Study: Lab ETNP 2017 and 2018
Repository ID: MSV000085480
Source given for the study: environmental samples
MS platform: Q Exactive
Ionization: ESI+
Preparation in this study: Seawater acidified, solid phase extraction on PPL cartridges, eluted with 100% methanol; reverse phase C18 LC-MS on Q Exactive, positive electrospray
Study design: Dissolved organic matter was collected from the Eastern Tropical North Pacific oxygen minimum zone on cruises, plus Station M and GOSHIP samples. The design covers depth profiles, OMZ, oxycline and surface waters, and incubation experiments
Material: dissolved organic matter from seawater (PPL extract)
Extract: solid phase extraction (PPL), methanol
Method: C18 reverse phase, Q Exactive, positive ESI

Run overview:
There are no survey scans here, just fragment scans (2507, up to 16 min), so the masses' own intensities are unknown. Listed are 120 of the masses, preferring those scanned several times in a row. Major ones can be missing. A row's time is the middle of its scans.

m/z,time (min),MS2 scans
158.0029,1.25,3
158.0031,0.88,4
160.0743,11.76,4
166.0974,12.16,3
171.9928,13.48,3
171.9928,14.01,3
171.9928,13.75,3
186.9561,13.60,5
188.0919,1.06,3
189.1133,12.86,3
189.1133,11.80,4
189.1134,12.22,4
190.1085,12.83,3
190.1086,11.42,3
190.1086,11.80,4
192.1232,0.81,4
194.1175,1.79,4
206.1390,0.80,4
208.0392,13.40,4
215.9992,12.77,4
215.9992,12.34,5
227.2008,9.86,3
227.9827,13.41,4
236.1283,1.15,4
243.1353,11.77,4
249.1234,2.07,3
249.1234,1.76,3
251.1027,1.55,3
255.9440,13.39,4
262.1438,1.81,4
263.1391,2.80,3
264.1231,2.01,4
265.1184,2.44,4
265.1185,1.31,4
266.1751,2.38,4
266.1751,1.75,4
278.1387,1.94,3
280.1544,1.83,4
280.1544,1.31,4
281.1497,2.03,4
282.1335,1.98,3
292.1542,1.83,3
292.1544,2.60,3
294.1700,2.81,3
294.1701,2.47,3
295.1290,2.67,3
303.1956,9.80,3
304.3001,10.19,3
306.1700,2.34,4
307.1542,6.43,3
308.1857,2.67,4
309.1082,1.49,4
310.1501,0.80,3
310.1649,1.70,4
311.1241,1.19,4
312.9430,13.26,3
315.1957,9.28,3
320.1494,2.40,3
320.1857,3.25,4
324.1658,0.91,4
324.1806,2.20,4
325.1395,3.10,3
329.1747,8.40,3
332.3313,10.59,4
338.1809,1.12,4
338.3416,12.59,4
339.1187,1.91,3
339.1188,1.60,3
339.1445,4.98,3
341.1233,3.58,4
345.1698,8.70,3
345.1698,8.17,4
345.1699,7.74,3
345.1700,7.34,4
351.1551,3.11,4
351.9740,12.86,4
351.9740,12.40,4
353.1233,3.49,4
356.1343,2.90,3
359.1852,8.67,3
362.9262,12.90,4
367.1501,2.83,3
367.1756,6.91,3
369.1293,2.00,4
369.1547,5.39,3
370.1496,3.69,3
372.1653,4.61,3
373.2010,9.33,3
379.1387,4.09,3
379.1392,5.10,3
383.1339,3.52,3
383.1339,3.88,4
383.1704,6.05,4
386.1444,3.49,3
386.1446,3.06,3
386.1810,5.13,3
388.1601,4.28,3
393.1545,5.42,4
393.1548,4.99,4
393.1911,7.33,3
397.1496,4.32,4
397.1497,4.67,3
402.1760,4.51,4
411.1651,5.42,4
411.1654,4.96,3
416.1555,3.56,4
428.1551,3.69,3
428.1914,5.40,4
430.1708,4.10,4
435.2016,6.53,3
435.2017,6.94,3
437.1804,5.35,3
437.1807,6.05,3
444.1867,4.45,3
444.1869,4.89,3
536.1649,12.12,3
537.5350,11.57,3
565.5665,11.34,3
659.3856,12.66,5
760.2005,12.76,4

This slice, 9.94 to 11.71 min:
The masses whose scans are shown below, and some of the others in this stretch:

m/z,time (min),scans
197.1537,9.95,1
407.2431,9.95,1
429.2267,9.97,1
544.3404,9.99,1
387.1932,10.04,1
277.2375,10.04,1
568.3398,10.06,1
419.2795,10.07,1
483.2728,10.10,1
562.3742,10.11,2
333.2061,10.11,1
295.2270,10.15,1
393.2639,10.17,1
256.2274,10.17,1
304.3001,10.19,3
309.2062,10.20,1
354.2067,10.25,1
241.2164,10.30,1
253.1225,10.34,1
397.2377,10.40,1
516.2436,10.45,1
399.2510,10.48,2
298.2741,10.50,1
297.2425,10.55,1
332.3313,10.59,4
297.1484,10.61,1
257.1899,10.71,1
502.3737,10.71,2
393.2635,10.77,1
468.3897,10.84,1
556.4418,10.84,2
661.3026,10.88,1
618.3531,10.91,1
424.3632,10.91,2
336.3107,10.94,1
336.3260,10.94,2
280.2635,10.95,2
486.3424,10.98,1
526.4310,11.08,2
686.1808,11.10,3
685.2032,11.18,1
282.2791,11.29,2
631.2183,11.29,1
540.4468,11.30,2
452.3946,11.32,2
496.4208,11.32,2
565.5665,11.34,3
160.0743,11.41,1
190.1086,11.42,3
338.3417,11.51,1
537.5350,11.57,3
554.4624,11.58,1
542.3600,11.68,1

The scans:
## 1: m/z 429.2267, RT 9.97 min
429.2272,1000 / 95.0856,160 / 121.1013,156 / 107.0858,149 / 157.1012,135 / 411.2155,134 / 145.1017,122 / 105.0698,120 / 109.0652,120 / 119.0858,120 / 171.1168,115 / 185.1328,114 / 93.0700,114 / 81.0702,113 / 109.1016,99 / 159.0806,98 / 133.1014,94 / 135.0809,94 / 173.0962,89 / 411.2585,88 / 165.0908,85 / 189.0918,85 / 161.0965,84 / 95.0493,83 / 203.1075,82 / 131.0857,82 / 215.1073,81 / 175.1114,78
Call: Ion formula C25H33O6+; adduct and structure open. Confidence 1.00.
Assigned peaks:
81.0702: C6H9+
93.0700: C7H9+
95.0493: C6H7O+
95.0856: C7H11+
105.0698: C8H9+
107.0858: C8H11+
109.0652: C7H9O+
109.1016: C8H13+
119.0858: C9H11+
121.1013: C9H13+
131.0857: C10H11+
133.1014: C10H13+
135.0809: C9H11O+
145.1017: C11H13+
157.1012: C12H13+
159.0806: C11H11O+
161.0965: C11H13O+
165.0908: C10H13O2+
171.1168: C13H15+
173.0962: C12H13O+
175.1114: C12H15O+
185.1328: C14H17+
189.0918: C12H13O2+
203.1075: C13H15O2+
215.1073: C14H15O2+
411.2155: C25H31O5+ (H2O lost)
429.2272: C25H33O6+ precursor

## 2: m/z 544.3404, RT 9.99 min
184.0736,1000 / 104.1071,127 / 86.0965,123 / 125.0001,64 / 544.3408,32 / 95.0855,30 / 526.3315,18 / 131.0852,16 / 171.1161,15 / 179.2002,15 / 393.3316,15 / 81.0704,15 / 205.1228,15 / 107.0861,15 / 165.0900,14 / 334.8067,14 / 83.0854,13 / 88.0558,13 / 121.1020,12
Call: LPC 20:4, C28H50NO7P, [M+H]+; lysophosphatidylcholine by its class-specific fragments.
Assigned peaks:
86.0965: C5H12N+
104.1071: C5H14NO+
125.0001: C2H6O4P+
184.0736: C5H15NO4P+
544.3408: C28H51NO7P+ precursor

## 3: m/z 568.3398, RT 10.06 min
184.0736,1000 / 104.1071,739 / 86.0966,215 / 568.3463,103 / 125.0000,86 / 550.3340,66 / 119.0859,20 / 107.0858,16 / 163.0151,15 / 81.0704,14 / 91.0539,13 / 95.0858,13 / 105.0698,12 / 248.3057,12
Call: LPC 22:6, C30H50NO7P, [M+H]+; lysophosphatidylcholine by its class-specific fragments.
Assigned peaks:
86.0966: C5H12N+
104.1071: C5H14NO+
125.0000: C2H6O4P+
184.0736: C5H15NO4P+
568.3463: C30H51NO7P+ precursor

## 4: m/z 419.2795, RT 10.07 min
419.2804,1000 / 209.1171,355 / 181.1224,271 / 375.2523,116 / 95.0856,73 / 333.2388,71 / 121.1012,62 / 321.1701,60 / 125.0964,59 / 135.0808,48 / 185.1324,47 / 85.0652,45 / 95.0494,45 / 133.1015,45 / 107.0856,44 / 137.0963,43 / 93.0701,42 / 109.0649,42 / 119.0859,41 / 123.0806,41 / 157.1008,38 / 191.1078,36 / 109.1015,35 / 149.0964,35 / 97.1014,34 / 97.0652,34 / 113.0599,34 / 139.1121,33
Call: Tentative composition C25H39O5+. Confidence 0.83.
Assigned peaks:
85.0652: C5H9O+
93.0701: C7H9+
95.0494: C6H7O+
95.0856: C7H11+
97.0652: C6H9O+
97.1014: C7H13+
107.0856: C8H11+
109.0649: C7H9O+
109.1015: C8H13+
113.0599: C6H9O2+
119.0859: C9H11+
121.1012: C9H13+
123.0806: C8H11O+
125.0964: C8H13O+
133.1015: C10H13+
135.0808: C9H11O+
137.0963: C9H13O+
139.1121: C9H15O+
149.0964: C10H13O+
157.1008: C12H13+
181.1224: C11H17O2+
185.1324: C14H17+
209.1171: C12H17O3+
321.1701: C18H25O5+ (C7H14 lost)
375.2523: C23H35O4+ (C2H4O lost)
419.2804: C25H39O5+ precursor

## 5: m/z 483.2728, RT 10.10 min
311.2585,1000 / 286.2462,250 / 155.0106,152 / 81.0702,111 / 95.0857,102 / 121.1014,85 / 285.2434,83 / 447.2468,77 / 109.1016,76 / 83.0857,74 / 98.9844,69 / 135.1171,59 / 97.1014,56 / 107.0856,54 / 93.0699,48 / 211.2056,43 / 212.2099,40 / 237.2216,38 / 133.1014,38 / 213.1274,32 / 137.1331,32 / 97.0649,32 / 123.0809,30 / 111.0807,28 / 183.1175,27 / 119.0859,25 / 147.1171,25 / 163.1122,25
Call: Likely formula C22H43O9P ([M+H]+, ion C22H44O9P+). Confidence 0.94. Class: Glycerophospholipids.
Assigned peaks:
81.0702: C6H9+
83.0857: C6H11+
93.0699: C7H9+
95.0857: C7H11+
97.1014: C7H13+
98.9844: H4O4P+
107.0856: C8H11+
109.1016: C8H13+
121.1014: C9H13+
135.1171: C10H15+
155.0106: C3H8O5P+
211.2056: C14H27O+
285.2434: C17H33O3+
311.2585: C19H35O3+

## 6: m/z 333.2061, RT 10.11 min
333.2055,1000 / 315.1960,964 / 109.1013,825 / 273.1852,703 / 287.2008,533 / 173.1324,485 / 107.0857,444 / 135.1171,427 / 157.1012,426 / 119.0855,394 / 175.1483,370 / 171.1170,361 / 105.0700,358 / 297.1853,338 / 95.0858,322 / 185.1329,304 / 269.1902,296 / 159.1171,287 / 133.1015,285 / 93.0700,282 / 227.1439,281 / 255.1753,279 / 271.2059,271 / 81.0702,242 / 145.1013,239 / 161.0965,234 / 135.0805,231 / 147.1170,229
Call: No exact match. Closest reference: 7-hydroxy-10-(hydroxymethyl)-4,8,11,15-tetramethylbicyclo[11.2.0]pentadeca-4,8,14-trien-6-one, CC1=CC(=O)C(O)C(C)=CC(CO)C(C)CC2C=C(C)C2CC1 ([M+H-H2O]+ 301.2162), shifted by +31.9898 (+O2). 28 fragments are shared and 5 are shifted. Ion formula C20H29O4+. The link is tentative.
Assigned peaks:
81.0702: C6H9+
93.0700: C7H9+
95.0858: C7H11+
105.0700: C8H9+
107.0857: C8H11+
109.1013: C8H13+
119.0855: C9H11+
133.1015: C10H13+
135.0805: C9H11O+
135.1171: C10H15+
145.1013: C11H13+
147.1170: C11H15+
157.1012: C12H13+
159.1171: C12H15+
161.0965: C11H13O+
171.1170: C13H15+
173.1324: C13H17+
175.1483: C13H19+
185.1329: C14H17+
227.1439: C16H19O+
287.2008: C19H27O2+ (CH2O2 lost)
297.1853: C20H25O2+ (2 H2O lost)
315.1960: C20H27O3+ (H2O lost)
333.2055: C20H29O4+ precursor

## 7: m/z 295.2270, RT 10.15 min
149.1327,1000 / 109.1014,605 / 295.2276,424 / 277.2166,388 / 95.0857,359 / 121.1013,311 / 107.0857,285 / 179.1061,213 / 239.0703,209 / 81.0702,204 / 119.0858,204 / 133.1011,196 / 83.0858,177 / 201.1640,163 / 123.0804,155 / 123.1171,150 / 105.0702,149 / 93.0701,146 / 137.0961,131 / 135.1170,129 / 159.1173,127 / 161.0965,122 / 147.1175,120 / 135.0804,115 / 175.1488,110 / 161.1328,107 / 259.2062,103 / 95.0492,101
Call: Ion formula C18H31O3+; adduct and structure open. Confidence 1.00.
Assigned peaks:
81.0702: C6H9+
83.0858: C6H11+
93.0701: C7H9+
95.0492: C6H7O+
95.0857: C7H11+
105.0702: C8H9+
107.0857: C8H11+
109.1014: C8H13+
119.0858: C9H11+
121.1013: C9H13+
123.0804: C8H11O+
123.1171: C9H15+
133.1011: C10H13+
135.0804: C9H11O+
135.1170: C10H15+
137.0961: C9H13O+
147.1175: C11H15+
149.1327: C11H17+
159.1173: C12H15+
161.0965: C11H13O+
161.1328: C12H17+
175.1488: C13H19+
179.1061: C11H15O2+
201.1640: C15H21+
259.2062: C18H27O+ (2 H2O lost)
277.2166: C18H29O2+ (H2O lost)
295.2276: C18H31O3+ precursor

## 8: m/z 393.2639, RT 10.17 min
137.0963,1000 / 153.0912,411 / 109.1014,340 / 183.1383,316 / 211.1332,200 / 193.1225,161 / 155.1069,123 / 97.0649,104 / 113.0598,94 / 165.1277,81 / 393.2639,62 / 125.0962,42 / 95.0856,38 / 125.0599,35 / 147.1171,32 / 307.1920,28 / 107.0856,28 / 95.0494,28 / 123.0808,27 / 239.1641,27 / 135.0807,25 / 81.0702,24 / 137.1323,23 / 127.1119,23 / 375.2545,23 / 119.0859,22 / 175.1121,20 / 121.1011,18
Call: Ion formula C23H37O5+; adduct and structure open. Confidence 0.99.
Assigned peaks:
97.0649: C6H9O+
109.1014: C8H13+
113.0598: C6H9O2+
125.0962: C8H13O+
137.0963: C9H13O+
153.0912: C9H13O2+
155.1069: C9H15O2+
165.1277: C11H17O+
183.1383: C11H19O2+
193.1225: C12H17O2+
211.1332: C12H19O3+
393.2639: C23H37O5+ precursor

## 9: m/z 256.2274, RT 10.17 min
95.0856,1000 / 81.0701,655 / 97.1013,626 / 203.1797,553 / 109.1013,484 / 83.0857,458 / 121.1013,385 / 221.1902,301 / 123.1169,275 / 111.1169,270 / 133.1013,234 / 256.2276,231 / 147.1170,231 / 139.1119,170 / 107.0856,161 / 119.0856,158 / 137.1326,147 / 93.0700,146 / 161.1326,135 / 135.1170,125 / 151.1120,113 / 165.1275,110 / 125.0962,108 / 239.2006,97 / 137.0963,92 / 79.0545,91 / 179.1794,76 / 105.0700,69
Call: Ion formula C15H30NO2+; adduct and structure open. Confidence 0.99.
Assigned peaks:
79.0545: C6H7+
81.0701: C6H9+
83.0857: C6H11+
93.0700: C7H9+
95.0856: C7H11+
97.1013: C7H13+
105.0700: C8H9+
107.0856: C8H11+
109.1013: C8H13+
111.1169: C8H15+
119.0856: C9H11+
121.1013: C9H13+
123.1169: C9H15+
125.0962: C8H13O+
133.1013: C10H13+
135.1170: C10H15+
137.0963: C9H13O+
137.1326: C10H17+
139.1119: C9H15O+
161.1326: C12H17+
179.1794: C13H23+ (C2H7NO2 lost)
203.1797: C15H23+ (2 H2O + NH3 lost)
221.1902: C15H25O+ (H2O + NH3 lost)
239.2006: C15H27O2+ (NH3 lost)
256.2276: C15H30NO2+ precursor

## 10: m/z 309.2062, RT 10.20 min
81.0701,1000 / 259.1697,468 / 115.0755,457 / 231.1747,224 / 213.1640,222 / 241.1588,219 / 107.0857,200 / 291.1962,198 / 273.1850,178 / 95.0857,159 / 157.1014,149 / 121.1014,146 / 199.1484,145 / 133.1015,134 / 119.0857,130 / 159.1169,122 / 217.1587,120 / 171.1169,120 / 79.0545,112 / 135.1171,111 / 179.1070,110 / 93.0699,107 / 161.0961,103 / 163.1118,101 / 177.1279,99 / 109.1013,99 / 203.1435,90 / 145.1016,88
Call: Ion formula C18H29O4+; adduct and structure open. Confidence 1.00.
Assigned peaks:
79.0545: C6H7+
81.0701: C6H9+
93.0699: C7H9+
95.0857: C7H11+
107.0857: C8H11+
109.1013: C8H13+
115.0755: C6H11O2+
119.0857: C9H11+
121.1014: C9H13+
133.1015: C10H13+
135.1171: C10H15+
145.1016: C11H13+
157.1014: C12H13+
159.1169: C12H15+
161.0961: C11H13O+
163.1118: C11H15O+
177.1279: C12H17O+
179.1070: C11H15O2+
199.1484: C15H19+
203.1435: C14H19O+
213.1640: C16H21+
217.1587: C15H21O+ (C3H8O3 lost)
231.1747: C16H23O+ (C2H6O3 lost)
241.1588: C17H21O+
259.1697: C17H23O2+
273.1850: C18H25O2+ (2 H2O lost)
291.1962: C18H27O3+ (H2O lost)

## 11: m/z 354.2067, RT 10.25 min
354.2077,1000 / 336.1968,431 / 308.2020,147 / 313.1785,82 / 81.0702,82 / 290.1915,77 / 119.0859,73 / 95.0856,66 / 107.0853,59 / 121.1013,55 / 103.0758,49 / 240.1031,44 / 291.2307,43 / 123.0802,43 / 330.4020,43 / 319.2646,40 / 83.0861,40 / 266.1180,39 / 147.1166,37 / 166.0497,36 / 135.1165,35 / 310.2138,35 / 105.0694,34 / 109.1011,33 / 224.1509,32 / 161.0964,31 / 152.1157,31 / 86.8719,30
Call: Ion formula C22H28NO3+; adduct and structure open. Confidence 1.00.
Assigned peaks:
81.0702: C6H9+
83.0861: C6H11+
95.0856: C7H11+
103.0758: C5H11O2+
105.0694: C8H9+
107.0853: C8H11+
109.1011: C8H13+
119.0859: C9H11+
121.1013: C9H13+
123.0802: C8H11O+
135.1165: C10H15+
147.1166: C11H15+
161.0964: C11H13O+
166.0497: C8H8NO3+
266.1180: C17H16NO2+ (C5H12O lost)
290.1915: C21H24N+ (CH2O2 + H2O lost)
308.2020: C21H26NO+ (CH2O2 lost)
336.1968: C22H26NO2+ (H2O lost)
354.2077: C22H28NO3+ precursor

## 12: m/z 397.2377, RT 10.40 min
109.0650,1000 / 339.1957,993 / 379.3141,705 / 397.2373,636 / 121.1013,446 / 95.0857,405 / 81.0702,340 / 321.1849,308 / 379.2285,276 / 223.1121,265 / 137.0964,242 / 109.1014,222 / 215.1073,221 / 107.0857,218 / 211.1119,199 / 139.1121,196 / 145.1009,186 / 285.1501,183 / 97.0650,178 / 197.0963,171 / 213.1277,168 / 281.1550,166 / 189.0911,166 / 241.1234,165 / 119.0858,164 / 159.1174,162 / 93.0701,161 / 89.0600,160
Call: Ion formula C25H33O4+; adduct and structure open. Confidence 1.00.
Assigned peaks:
81.0702: C6H9+
93.0701: C7H9+
95.0857: C7H11+
97.0650: C6H9O+
107.0857: C8H11+
109.0650: C7H9O+
109.1014: C8H13+
119.0858: C9H11+
121.1013: C9H13+
137.0964: C9H13O+
139.1121: C9H15O+
145.1009: C11H13+
159.1174: C12H15+
189.0911: C12H13O2+
197.0963: C14H13O+
211.1119: C15H15O+
213.1277: C15H17O+
215.1073: C14H15O2+
223.1121: C16H15O+
241.1234: C16H17O2+
321.1849: C22H25O2+ (C3H8O2 lost)
339.1957: C22H27O3+ (C3H6O lost)
379.2285: C25H31O3+ (H2O lost)
397.2373: C25H33O4+ precursor

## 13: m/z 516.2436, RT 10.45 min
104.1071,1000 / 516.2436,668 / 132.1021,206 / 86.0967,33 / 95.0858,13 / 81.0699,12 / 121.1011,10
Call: Precursor ion composition C24H38NO11+; no structure assigned.

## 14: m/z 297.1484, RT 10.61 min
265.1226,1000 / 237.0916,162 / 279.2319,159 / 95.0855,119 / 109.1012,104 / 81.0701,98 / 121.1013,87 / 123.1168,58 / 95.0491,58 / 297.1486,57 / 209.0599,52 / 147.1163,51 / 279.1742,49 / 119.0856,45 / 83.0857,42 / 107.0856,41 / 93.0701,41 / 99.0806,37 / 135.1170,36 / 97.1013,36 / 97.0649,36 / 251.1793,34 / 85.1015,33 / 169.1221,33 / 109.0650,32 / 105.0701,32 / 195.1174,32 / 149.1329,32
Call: Likely formula C19H20O3 ([M+H]+, ion C19H21O3+). Confidence 0.80.
Assigned peaks:
81.0701: C6H9+
83.0857: C6H11+
93.0701: C7H9+
95.0491: C6H7O+
95.0855: C7H11+
107.0856: C8H11+
109.1012: C8H13+
119.0856: C9H11+
121.1013: C9H13+
123.1168: C9H15+
147.1163: C11H15+
209.0599: C14H9O2+ (C5H12O lost)
237.0916: C16H13O2+ (C3H8O lost)
265.1226: C18H17O2+ (CH4O lost)
297.1486: C19H21O3+ precursor

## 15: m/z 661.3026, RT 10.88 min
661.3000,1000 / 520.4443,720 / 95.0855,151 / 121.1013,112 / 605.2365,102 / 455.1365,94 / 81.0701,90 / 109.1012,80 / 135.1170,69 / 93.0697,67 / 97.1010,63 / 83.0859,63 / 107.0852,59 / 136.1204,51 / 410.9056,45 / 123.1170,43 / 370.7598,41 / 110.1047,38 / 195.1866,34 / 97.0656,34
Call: Fragments with one fitting formula: 135.1170 C10H15+, 123.1170 C9H15+, 121.1013 C9H13+, 109.1012 C8H13+, 107.0852 C8H11+, 97.1010 C7H13+, 95.0855 C7H11+, 93.0697 C7H9+, 83.0859 C6H11+, 81.0701 C6H9+.

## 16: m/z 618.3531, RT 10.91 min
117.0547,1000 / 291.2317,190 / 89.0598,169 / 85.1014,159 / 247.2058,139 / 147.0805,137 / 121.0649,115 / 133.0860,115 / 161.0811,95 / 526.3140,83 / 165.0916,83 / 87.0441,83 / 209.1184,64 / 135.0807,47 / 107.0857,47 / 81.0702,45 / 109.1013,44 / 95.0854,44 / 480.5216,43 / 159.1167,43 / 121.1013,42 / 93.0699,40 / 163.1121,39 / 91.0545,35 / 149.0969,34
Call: Fragments with one fitting formula: 165.0916 C10H13O2+, 161.0811 C7H13O4+, 133.0860 C6H13O3+, 121.0649 C8H9O+, 117.0547 C5H9O3+, 89.0598 C4H9O2+, 87.0441 C4H7O2+, 85.1014 C6H13+. Tentative formulas, best first: C27H58NO10P2+ 0.09.

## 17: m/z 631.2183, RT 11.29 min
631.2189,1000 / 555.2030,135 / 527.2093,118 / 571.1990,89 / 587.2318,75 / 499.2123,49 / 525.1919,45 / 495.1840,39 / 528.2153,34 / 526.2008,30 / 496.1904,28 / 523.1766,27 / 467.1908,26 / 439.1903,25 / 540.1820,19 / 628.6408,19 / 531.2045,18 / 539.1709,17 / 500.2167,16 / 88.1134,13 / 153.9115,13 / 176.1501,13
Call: Likely formula C36H30N4O7 ([M+H]+, ion C36H31N4O7+). Confidence 0.95. Class: Tetrapyrroles and derivatives.
Chance of each structure for C36H30N4O7 [M+H]+:
C=CC1=C(C(=O)OC)c2cc3[nH]c(cc4nc(c5c6[nH]c(cc1n2)c(C)c6C(=O)C5C(=O)OC)C(C=CC(=O)O)=C4C)c(C)c3C=C, p=0.24
C=CC1=C(C(=O)OC)c2cc3[nH]c(cc4nc(c5c6[nH]c(cc1n2)c(C)c6C(=O)C5C(=O)O)C(C=CC(=O)OC)=C4C)c(C)c3C=C (in silico), p=0.09
C=CC1=C(C)C2=CC3=NC(=C4C5=NC(=C(C)C5=C(O)C4C(=O)OC)C=c4[nH]c(c(CC(=O)O)c4C=C)=CC1=N2)C(C=CC(=O)O)=C3C, p=0.04
none of these, p=0.63
Assigned peaks:
439.1903: C29H27O4+
495.1840: C34H25NO3+•
496.1904: C34H26NO3+
526.2008: C35H28NO4+
527.2093: C33H27N4O3+
539.1709: C33H23N4O4+ (C3H8O3 lost)
540.1820: C35H26NO5+ (CH5N3O2 lost)
555.2030: C34H27N4O4+ (C2H4O3 lost)
571.1990: C34H27N4O5+ (C2H4O2 lost)
631.2189: C36H31N4O7+ precursor

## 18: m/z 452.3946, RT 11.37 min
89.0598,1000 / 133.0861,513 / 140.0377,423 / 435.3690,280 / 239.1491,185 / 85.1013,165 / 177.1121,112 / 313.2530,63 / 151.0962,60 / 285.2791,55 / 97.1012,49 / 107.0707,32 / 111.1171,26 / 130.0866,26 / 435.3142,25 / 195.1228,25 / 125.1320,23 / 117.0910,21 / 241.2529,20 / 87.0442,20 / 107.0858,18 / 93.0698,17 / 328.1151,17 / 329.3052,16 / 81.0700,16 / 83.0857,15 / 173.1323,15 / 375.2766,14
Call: Likely formula C24H50O6 ([M+NH4]+, ion C24H54NO6+). Confidence 0.97.
Chance of each structure for C24H50O6 [M+NH4]+:
CCCCCCCCCCCCCCOCCOCCOCCOCCOCCO, p=0.46
none of these, p=0.54
Assigned peaks:
85.1013: C6H13+
97.1012: C7H13+
151.0962: C6H15O4+
239.1491: C10H23O6+
435.3690: C24H51O6+ (NH3 lost)

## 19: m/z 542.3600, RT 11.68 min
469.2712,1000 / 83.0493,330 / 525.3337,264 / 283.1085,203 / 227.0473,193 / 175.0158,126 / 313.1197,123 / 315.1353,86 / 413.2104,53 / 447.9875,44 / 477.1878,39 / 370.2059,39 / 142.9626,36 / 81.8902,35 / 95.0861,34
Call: Likely formula C29H49O6P ([M+NH4]+, ion C29H53NO6P+). Confidence 0.80.
Assigned peaks:
83.0493: C5H7O+
175.0158: C6H8O4P+
227.0473: C10H12O4P+
283.1085: C14H20O4P+
313.1197: C15H22O5P+
315.1353: C15H24O5P+
413.2104: C21H34O6P+
469.2712: C25H42O6P+ (C4H11N lost)
525.3337: C29H50O6P+ (NH3 lost)

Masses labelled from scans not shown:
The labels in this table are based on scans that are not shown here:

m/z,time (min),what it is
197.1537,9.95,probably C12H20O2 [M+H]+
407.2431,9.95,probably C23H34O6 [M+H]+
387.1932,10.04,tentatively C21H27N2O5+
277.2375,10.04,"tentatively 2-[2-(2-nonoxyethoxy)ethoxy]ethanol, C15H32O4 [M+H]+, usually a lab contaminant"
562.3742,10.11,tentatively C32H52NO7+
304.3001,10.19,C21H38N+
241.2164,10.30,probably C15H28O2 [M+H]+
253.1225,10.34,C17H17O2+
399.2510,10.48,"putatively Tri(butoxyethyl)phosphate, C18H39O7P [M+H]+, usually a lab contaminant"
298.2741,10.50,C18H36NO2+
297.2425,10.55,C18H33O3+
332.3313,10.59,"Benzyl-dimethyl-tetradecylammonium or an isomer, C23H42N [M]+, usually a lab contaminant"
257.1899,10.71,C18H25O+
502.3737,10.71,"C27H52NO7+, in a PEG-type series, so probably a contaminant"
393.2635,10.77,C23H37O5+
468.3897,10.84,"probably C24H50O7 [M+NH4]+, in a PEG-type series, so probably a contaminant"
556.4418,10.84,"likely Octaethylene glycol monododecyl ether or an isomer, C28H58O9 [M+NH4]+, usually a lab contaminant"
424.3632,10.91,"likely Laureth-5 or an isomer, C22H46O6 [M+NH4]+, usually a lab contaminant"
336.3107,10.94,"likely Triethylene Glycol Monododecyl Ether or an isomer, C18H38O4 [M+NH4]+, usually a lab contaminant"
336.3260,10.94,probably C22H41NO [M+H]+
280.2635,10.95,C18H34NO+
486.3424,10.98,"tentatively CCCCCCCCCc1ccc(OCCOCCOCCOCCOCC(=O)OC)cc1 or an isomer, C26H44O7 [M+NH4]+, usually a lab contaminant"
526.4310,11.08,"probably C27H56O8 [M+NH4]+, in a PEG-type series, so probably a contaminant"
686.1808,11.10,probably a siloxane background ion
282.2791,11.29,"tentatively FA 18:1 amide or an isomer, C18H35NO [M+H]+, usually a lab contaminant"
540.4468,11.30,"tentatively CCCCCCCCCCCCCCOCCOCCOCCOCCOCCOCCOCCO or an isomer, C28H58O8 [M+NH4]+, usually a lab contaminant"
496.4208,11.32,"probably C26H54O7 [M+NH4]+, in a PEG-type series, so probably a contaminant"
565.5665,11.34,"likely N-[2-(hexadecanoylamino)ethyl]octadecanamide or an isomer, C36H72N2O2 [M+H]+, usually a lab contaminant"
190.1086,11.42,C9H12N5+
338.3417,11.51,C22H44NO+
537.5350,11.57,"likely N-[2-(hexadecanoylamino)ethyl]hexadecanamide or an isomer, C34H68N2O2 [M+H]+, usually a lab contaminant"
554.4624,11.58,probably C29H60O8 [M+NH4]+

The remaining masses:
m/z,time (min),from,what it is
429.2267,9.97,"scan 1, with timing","C25H33O6+, though it may just be [M+Na]+ of the molecule that gives 407.2431 (C23H34O6)"
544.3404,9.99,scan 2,"LPC 20:4, C28H50NO7P [M+H]+"
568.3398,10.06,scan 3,"LPC 22:6, C30H50NO7P [M+H]+"
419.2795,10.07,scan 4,tentatively C25H39O5+
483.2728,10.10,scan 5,probably C22H43O9P [M+H]+
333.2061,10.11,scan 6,C20H29O4+
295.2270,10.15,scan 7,C18H31O3+
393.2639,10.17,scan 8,C23H37O5+
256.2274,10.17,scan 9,C15H30NO2+
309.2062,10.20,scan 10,C18H29O4+
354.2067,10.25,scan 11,C22H28NO3+
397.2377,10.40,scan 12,C25H33O4+
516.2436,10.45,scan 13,C24H38NO11+
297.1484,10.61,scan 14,probably C19H20O3 [M+H]+
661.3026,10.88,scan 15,unknown
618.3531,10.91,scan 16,unknown
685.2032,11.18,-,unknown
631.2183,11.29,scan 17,probably C36H30N4O7 [M+H]+
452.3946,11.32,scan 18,"probably C24H50O6 [M+NH4]+, in a PEG-type series, so probably a contaminant"
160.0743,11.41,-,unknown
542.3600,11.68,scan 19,probably C29H49O6P [M+NH4]+